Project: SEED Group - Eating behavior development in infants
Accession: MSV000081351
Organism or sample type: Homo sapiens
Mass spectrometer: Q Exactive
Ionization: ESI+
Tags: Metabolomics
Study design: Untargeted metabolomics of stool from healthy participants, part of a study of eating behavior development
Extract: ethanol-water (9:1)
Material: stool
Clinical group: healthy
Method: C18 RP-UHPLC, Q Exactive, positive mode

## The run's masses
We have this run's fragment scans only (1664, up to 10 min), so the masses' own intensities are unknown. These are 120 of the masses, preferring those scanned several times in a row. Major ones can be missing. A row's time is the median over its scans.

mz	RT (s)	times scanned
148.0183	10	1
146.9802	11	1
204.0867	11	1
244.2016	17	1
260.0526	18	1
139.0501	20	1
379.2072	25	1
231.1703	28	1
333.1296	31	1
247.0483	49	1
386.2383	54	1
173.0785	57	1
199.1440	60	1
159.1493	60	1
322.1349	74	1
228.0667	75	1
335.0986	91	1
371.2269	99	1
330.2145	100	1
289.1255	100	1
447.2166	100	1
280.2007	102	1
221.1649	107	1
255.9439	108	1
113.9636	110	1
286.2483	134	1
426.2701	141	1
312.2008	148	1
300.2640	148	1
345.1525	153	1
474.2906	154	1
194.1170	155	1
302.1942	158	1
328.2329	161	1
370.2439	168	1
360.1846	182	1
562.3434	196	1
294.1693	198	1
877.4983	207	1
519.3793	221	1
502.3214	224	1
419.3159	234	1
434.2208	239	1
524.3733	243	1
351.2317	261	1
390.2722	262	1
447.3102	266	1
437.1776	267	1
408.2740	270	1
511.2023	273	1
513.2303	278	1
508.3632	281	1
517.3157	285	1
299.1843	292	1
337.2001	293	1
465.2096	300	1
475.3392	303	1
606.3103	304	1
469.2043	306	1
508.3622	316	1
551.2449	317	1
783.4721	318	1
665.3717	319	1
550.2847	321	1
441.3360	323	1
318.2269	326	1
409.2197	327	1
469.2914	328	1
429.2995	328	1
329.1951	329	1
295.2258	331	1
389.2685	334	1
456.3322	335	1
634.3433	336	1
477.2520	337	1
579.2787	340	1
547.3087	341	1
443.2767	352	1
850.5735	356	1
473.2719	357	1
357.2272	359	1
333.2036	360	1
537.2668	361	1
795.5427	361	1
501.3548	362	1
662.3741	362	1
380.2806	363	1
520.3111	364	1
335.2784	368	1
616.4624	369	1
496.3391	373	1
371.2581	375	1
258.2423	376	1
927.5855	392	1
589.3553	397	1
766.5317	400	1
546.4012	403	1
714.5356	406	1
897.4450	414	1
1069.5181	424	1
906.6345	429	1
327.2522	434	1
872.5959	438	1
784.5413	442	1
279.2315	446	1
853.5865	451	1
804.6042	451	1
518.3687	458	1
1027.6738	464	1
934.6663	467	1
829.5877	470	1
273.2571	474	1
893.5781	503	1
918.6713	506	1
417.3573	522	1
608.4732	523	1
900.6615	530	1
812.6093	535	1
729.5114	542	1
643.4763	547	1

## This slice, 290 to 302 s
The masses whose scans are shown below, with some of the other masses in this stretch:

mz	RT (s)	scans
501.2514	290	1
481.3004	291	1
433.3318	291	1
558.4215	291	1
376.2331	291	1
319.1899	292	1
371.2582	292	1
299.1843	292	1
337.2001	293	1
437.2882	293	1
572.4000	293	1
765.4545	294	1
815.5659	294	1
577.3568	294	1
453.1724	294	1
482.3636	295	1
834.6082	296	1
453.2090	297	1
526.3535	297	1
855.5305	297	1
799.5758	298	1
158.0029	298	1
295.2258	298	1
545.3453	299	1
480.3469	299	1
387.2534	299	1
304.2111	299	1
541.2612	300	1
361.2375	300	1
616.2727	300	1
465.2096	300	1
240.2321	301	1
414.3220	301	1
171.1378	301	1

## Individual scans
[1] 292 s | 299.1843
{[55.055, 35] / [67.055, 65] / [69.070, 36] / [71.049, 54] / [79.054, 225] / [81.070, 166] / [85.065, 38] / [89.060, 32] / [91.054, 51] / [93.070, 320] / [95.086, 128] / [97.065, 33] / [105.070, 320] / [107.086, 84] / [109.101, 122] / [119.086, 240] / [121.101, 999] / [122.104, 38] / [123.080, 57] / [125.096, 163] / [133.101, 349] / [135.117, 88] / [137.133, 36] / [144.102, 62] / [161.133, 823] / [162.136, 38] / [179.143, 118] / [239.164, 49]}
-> Likely formula C16H26O5 ([M+H]+, ion C16H27O5+). (p = 0.75).
Peak formulas, by exact mass:
239.164 C14H23O3+ (C2H4O2 lost)
179.143 C12H19O+
161.133 C12H17+
135.117 C10H15+
125.096 C8H13O+
123.080 C8H11O+
121.101 C9H13+
119.086 C9H11+
109.101 C8H13+
107.086 C8H11+
105.070 C8H9+
95.086 C7H11+
93.070 C7H9+
91.054 C7H7+
81.070 C6H9+
79.054 C6H7+
71.049 C4H7O+
67.055 C5H7+

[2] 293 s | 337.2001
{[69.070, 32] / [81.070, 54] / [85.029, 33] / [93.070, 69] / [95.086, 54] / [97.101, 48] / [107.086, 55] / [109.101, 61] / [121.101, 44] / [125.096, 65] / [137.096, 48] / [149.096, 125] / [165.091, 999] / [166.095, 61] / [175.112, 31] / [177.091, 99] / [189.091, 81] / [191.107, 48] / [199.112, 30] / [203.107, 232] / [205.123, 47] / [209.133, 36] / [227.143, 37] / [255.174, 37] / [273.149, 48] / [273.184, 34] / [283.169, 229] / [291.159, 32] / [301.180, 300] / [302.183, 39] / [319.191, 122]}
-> The ion is C19H29O5+. (p = 0.99).
Peak formulas, by exact mass:
319.191 C19H27O4+ (H2O lost)
301.180 C19H25O3+ (2 H2O lost)
283.169 C19H23O2+ (3 H2O lost)
273.149 C17H21O3+
205.123 C13H17O2+
203.107 C13H15O2+
191.107 C12H15O2+
189.091 C12H13O2+
177.091 C11H13O2+
165.091 C10H13O2+
149.096 C10H13O+
137.096 C9H13O+
125.096 C8H13O+
121.101 C9H13+
109.101 C8H13+
107.086 C8H11+
97.101 C7H13+
95.086 C7H11+
93.070 C7H9+
81.070 C6H9+

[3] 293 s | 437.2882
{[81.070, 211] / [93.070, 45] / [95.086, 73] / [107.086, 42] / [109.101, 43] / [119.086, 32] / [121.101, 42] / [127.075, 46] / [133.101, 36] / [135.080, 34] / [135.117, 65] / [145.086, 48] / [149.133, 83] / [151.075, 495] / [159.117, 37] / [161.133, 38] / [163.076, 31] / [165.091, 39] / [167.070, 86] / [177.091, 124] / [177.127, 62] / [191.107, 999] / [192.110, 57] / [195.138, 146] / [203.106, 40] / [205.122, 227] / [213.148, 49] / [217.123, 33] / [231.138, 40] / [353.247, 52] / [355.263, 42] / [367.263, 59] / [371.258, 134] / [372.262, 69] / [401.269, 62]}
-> Likely formula C25H40O6 ([M+H]+, ion C25H41O6+). (p = 0.82).
Peak formulas, by exact mass:
401.269 C25H37O4+ (2 H2O lost)
371.258 C24H35O3+
355.263 C24H35O2+
353.247 C24H33O2+
231.138 C15H19O2+
213.148 C12H21O3+
205.122 C13H17O2+
195.138 C12H19O2+
191.107 C12H15O2+
177.127 C12H17O+
177.091 C11H13O2+
167.070 C9H11O3+
151.075 C9H11O2+
149.133 C11H17+
145.086 C7H13O3+
135.117 C10H15+
127.075 C7H11O2+
121.101 C9H13+
109.101 C8H13+
107.086 C8H11+
95.086 C7H11+
93.070 C7H9+
81.070 C6H9+

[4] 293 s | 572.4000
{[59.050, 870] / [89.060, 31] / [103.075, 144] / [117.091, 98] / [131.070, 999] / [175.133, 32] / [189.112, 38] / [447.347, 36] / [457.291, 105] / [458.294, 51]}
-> Likely formula C27H54O11 ([M+NH4]+, ion C27H58NO11+). (p = 0.97).
Structure candidates for C27H54O11 [M+NH4]+, most likely first:
CC(O)COC(C)COC(C)COC(C)COC(C)COC(C)COC(C)COC(C)COC(C)C(=O)O (in silico): 0.10
CC(O)COC(C)COC(C)COC(C)C(=O)OC(C)COC(C)COC(C)COC(C)COC(C)CO: 0.08
CC(O)COC(C)COC(C)COC(C)COC(C)COC(C)COC(C)COC(C)COCCC(=O)O: 0.07
none of these: 0.75
Peak formulas, by exact mass:
131.070 C6H11O3+
117.091 C6H13O2+
103.075 C5H11O2+
59.050 C3H7O+

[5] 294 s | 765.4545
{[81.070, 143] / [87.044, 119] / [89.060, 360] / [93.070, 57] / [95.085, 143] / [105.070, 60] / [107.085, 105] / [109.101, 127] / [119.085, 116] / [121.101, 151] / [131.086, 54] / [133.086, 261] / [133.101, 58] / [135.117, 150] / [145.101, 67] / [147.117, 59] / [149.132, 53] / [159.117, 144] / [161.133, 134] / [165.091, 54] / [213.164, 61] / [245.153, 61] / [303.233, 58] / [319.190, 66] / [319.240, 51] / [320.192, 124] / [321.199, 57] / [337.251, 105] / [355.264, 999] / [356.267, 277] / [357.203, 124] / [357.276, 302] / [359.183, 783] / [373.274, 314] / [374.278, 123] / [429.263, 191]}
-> Small ions: 161.133 C12H17+, 159.117 C12H15+, 149.132 C11H17+, 147.117 C11H15+, 145.101 C11H13+, 135.117 C10H15+, 131.086 C10H11+, 121.101 C9H13+, 119.085 C9H11+, 109.101 C8H13+, 107.085 C8H11+, 105.070 C8H9+, 95.085 C7H11+, 93.070 C7H9+, 89.060 C4H9O2+, 87.044 C4H7O2+, 81.070 C6H9+.

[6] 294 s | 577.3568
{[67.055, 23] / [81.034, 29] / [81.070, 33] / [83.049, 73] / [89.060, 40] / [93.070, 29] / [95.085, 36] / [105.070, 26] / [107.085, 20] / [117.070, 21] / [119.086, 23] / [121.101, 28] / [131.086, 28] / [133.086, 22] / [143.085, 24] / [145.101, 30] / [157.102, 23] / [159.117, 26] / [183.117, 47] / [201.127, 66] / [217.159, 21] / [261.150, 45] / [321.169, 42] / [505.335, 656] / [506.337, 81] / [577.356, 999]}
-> Comes out with scan 4, and together they fit one molecule, C27H54O11, as [M+NH4]+ there and [M+Na]+ here. Without that clue: Tentative formulas, best first: C29H53O11+, score 0.65; C33H53O6S+, score 0.19. Top candidate: [M+H]+ of C29H52O11. Under C29H53O11+: fragments: 505.335 C26H49O9+, 261.150 C16H21O3+, 201.127 C14H17O+, 183.117 C14H15+, 159.117 C12H15+, 145.101 C11H13+, 131.086 C10H11+, 121.101 C9H13+, 105.070 C8H9+, 95.085 C7H11+, 93.070 C7H9+, 89.060 C4H9O2+, 83.049 C5H7O+, 81.070 C6H9+, 81.034 C5H5O+.

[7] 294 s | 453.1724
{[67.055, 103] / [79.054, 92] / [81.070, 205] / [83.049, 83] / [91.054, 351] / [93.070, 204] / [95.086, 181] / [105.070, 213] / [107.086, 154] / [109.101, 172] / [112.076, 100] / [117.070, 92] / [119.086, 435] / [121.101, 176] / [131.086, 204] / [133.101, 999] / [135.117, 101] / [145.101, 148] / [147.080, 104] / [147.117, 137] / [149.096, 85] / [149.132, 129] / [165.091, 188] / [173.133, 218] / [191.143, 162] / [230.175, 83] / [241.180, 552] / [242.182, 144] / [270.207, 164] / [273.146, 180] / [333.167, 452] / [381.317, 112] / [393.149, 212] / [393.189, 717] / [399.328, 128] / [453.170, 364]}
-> Likely formula C20H30O10 ([M+Na]+, ion C20H30NaO10+). (p = 0.83).
Structure candidates for C20H30O10 [M+Na]+, most likely first:
CC(=O)OC(C)CC(CC(CC1CC(OC(C)=O)CC(=O)O1)OC(C)=O)OC(C)=O: 0.22
CC(=O)OCC1C(COC(C)=O)C(COC(C)=O)C(COC(C)=O)C1COC(C)=O: 0.04
none of these: 0.74
Peak formulas, by exact mass:
453.170 C20H30NaO10+ precursor
333.167 C17H26NaO5+
273.146 C15H22NaO3+
241.180 C14H25O3+
191.143 C13H19O+
173.133 C13H17+
165.091 C10H13O2+
149.132 C11H17+
149.096 C10H13O+
147.117 C11H15+
147.080 C10H11O+
145.101 C11H13+
135.117 C10H15+
131.086 C10H11+
121.101 C9H13+
119.086 C9H11+
117.070 C9H9+
109.101 C8H13+
107.086 C8H11+
105.070 C8H9+
95.086 C7H11+
93.070 C7H9+
91.054 C7H7+
83.049 C5H7O+
81.070 C6H9+
79.054 C6H7+
67.055 C5H7+

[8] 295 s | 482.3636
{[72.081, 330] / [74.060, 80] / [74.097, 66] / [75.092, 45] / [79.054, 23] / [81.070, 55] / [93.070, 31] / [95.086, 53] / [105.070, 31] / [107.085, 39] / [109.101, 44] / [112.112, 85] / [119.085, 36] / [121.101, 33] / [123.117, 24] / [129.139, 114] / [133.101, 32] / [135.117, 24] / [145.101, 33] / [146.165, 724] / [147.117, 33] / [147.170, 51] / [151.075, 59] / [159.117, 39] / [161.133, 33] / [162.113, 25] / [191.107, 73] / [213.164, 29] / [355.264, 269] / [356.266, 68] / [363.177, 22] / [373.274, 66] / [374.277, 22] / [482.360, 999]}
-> Small ions: 159.117 C12H15+, 146.165 C7H20N3+, 129.139 C7H17N2+, 112.112 C7H14N+, 109.101 C8H13+, 107.085 C8H11+, 95.086 C7H11+, 81.070 C6H9+, 75.092 C3H11N2+, 74.097 C4H12N+, 74.060 C3H8NO+, 72.081 C4H10N+.

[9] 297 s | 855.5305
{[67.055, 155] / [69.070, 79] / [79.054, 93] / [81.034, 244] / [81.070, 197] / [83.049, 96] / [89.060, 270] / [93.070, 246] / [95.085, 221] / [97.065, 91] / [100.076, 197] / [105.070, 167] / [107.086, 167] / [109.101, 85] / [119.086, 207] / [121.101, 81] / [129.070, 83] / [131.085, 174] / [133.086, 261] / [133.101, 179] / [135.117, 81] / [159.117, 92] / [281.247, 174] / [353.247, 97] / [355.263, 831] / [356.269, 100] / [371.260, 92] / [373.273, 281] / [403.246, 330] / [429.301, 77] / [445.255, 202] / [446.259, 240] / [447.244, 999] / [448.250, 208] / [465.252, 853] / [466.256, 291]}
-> Small ions: 159.117 C12H15+, 135.117 C10H15+, 131.085 C10H11+, 129.070 C10H9+, 121.101 C9H13+, 119.086 C9H11+, 109.101 C8H13+, 107.086 C8H11+, 105.070 C8H9+, 100.076 C5H10NO+, 95.085 C7H11+, 93.070 C7H9+, 89.060 C4H9O2+, 83.049 C5H7O+, 81.070 C6H9+, 81.034 C5H5O+, 79.054 C6H7+, 69.070 C5H9+, 67.055 C5H7+.

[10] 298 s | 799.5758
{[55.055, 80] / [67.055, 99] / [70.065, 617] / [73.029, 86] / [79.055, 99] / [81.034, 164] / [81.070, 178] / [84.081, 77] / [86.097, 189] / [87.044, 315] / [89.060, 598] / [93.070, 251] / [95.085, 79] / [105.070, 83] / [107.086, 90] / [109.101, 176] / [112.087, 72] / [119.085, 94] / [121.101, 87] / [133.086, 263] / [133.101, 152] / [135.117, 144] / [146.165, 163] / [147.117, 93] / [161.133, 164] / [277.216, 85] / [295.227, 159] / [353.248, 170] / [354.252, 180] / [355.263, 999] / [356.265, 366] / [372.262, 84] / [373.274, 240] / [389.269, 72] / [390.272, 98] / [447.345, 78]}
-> Small ions: 161.133 C12H17+, 147.117 C11H15+, 146.165 C7H20N3+, 135.117 C10H15+, 121.101 C9H13+, 119.085 C9H11+, 109.101 C8H13+, 107.086 C8H11+, 105.070 C8H9+, 95.085 C7H11+, 93.070 C7H9+, 89.060 C4H9O2+, 87.044 C4H7O2+, 86.097 C5H12N+, 84.081 C5H10N+, 81.070 C6H9+, 81.034 C5H5O+, 79.055 C6H7+, 73.029 C3H5O2+, 70.065 C4H8N+, 67.055 C5H7+, 55.055 C4H7+.

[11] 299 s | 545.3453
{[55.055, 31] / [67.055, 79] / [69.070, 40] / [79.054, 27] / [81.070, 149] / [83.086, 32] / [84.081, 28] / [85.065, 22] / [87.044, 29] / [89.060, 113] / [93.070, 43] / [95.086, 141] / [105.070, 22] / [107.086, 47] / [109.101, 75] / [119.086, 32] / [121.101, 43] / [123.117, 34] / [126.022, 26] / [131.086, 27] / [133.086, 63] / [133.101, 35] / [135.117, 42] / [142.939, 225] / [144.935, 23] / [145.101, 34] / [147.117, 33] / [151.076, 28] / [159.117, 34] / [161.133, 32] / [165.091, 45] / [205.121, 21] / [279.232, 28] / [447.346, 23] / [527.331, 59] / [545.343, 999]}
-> Small ions: 161.133 C12H17+, 159.117 C12H15+, 147.117 C11H15+, 145.101 C11H13+, 135.117 C10H15+, 131.086 C10H11+, 123.117 C9H15+, 121.101 C9H13+, 119.086 C9H11+, 109.101 C8H13+, 107.086 C8H11+, 105.070 C8H9+, 95.086 C7H11+, 93.070 C7H9+, 89.060 C4H9O2+, 87.044 C4H7O2+, 85.065 C5H9O+, 84.081 C5H10N+, 83.086 C6H11+, 81.070 C6H9+, 79.054 C6H7+, 69.070 C5H9+, 67.055 C5H7+, 55.055 C4H7+.

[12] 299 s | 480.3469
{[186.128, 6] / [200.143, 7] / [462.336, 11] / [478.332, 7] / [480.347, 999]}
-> Ion formula probably C31H46NO3+. (p = 0.88).
Peak formulas, by exact mass:
480.347 C31H46NO3+ precursor
462.336 C31H44NO2+ (H2O lost)
200.143 C14H18N+
186.128 C13H16N+

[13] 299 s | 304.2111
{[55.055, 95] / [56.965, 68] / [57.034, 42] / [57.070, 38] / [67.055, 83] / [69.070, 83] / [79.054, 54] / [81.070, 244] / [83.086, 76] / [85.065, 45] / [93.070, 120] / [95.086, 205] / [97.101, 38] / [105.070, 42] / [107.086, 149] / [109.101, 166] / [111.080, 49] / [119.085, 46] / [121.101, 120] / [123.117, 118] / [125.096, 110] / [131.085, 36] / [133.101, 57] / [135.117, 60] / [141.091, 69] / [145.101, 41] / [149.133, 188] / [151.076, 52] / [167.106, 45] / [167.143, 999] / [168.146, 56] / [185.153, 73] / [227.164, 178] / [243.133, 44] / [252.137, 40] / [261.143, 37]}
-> Likely formula C15H26O5 ([M+NH4]+, ion C15H30NO5+). (p = 0.79).
Peak formulas, by exact mass:
227.164 C13H23O3+ (C2H7NO2 lost)
185.153 C11H21O2+
167.143 C11H19O+
167.106 C10H15O2+
151.076 C9H11O2+
149.133 C11H17+
145.101 C11H13+
141.091 C8H13O2+
135.117 C10H15+
125.096 C8H13O+
123.117 C9H15+
121.101 C9H13+
119.085 C9H11+
111.080 C7H11O+
109.101 C8H13+
107.086 C8H11+
105.070 C8H9+
95.086 C7H11+
93.070 C7H9+
85.065 C5H9O+
83.086 C6H11+
81.070 C6H9+
79.054 C6H7+
69.070 C5H9+
67.055 C5H7+
57.034 C3H5O+
55.055 C4H7+

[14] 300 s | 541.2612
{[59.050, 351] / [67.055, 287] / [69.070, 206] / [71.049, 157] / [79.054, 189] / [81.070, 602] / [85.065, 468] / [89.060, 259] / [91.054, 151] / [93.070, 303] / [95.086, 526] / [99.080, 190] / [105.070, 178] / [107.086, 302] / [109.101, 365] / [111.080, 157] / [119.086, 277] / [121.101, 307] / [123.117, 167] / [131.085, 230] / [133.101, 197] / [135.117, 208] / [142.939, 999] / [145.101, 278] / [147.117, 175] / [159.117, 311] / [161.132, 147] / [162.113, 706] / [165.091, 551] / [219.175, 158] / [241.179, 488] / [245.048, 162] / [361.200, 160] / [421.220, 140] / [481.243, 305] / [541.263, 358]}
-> Ion formula probably C27H41O11+. This scan alone may not settle the call. (p = 0.76).
Peak formulas, by exact mass:
541.263 C27H41O11+ precursor
481.243 C25H37O9+ (C2H4O2 lost)
421.220 C23H33O7+
361.200 C21H29O5+
241.179 C14H25O3+
219.175 C15H23O+
165.091 C10H13O2+
161.132 C12H17+
159.117 C12H15+
147.117 C11H15+
145.101 C11H13+
135.117 C10H15+
131.085 C10H11+
123.117 C9H15+
121.101 C9H13+
119.086 C9H11+
111.080 C7H11O+
109.101 C8H13+
107.086 C8H11+
105.070 C8H9+
99.080 C6H11O+
95.086 C7H11+
93.070 C7H9+
91.054 C7H7+
89.060 C4H9O2+
85.065 C5H9O+
81.070 C6H9+
79.054 C6H7+
71.049 C4H7O+
69.070 C5H9+
67.055 C5H7+
59.050 C3H7O+

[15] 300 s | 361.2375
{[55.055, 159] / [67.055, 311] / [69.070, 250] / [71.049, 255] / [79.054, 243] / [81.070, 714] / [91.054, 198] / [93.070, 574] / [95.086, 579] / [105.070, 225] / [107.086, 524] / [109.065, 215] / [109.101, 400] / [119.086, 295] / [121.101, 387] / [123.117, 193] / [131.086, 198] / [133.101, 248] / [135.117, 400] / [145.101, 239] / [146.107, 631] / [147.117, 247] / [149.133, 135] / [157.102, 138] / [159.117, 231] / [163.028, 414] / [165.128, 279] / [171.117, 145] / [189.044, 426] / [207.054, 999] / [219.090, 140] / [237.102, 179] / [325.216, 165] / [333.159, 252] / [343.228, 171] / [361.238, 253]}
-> Likely formula C22H32O4 ([M+H]+, ion C22H33O4+). (p = 0.70).
Peak formulas, by exact mass:
361.238 C22H33O4+ precursor
343.228 C22H31O3+ (H2O lost)
325.216 C22H29O2+ (2 H2O lost)
171.117 C13H15+
165.128 C11H17O+
159.117 C12H15+
157.102 C12H13+
149.133 C11H17+
147.117 C11H15+
145.101 C11H13+
135.117 C10H15+
131.086 C10H11+
123.117 C9H15+
121.101 C9H13+
119.086 C9H11+
109.101 C8H13+
109.065 C7H9O+
107.086 C8H11+
105.070 C8H9+
95.086 C7H11+
93.070 C7H9+
91.054 C7H7+
81.070 C6H9+
79.054 C6H7+
71.049 C4H7O+
69.070 C5H9+
67.055 C5H7+
55.055 C4H7+

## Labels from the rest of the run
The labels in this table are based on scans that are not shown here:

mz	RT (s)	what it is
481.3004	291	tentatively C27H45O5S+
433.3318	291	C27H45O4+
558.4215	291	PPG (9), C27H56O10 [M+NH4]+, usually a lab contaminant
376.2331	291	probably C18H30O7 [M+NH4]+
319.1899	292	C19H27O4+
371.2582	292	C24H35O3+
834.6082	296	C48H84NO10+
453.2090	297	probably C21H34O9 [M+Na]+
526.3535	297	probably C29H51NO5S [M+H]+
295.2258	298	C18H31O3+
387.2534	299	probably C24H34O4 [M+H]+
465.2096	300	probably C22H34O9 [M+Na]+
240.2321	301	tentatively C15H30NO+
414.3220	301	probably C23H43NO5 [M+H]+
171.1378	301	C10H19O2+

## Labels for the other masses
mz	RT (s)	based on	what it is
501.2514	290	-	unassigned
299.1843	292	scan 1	probably C16H26O5 [M+H]+
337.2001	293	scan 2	C19H29O5+
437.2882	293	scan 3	probably C25H40O6 [M+H]+
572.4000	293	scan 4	probably C27H54O11 [M+NH4]+
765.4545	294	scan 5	unassigned
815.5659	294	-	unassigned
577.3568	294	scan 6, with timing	probably [M+Na]+ of the molecule that gives 572.4000 (C27H54O11)
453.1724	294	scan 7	probably C20H30O10 [M+Na]+
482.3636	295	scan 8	unassigned
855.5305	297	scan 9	unassigned
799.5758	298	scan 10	unassigned
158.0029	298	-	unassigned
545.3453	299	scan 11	unassigned
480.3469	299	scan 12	tentatively C31H46NO3+
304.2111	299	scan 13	probably C15H26O5 [M+NH4]+
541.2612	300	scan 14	tentatively C27H41O11+
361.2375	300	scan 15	probably C22H32O4 [M+H]+
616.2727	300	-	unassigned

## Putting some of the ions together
- At 293 s, 2 masses probably come from one molecule, C27H54O11: 572.4000 [M+NH4]+ and 577.3568 [M+Na]+.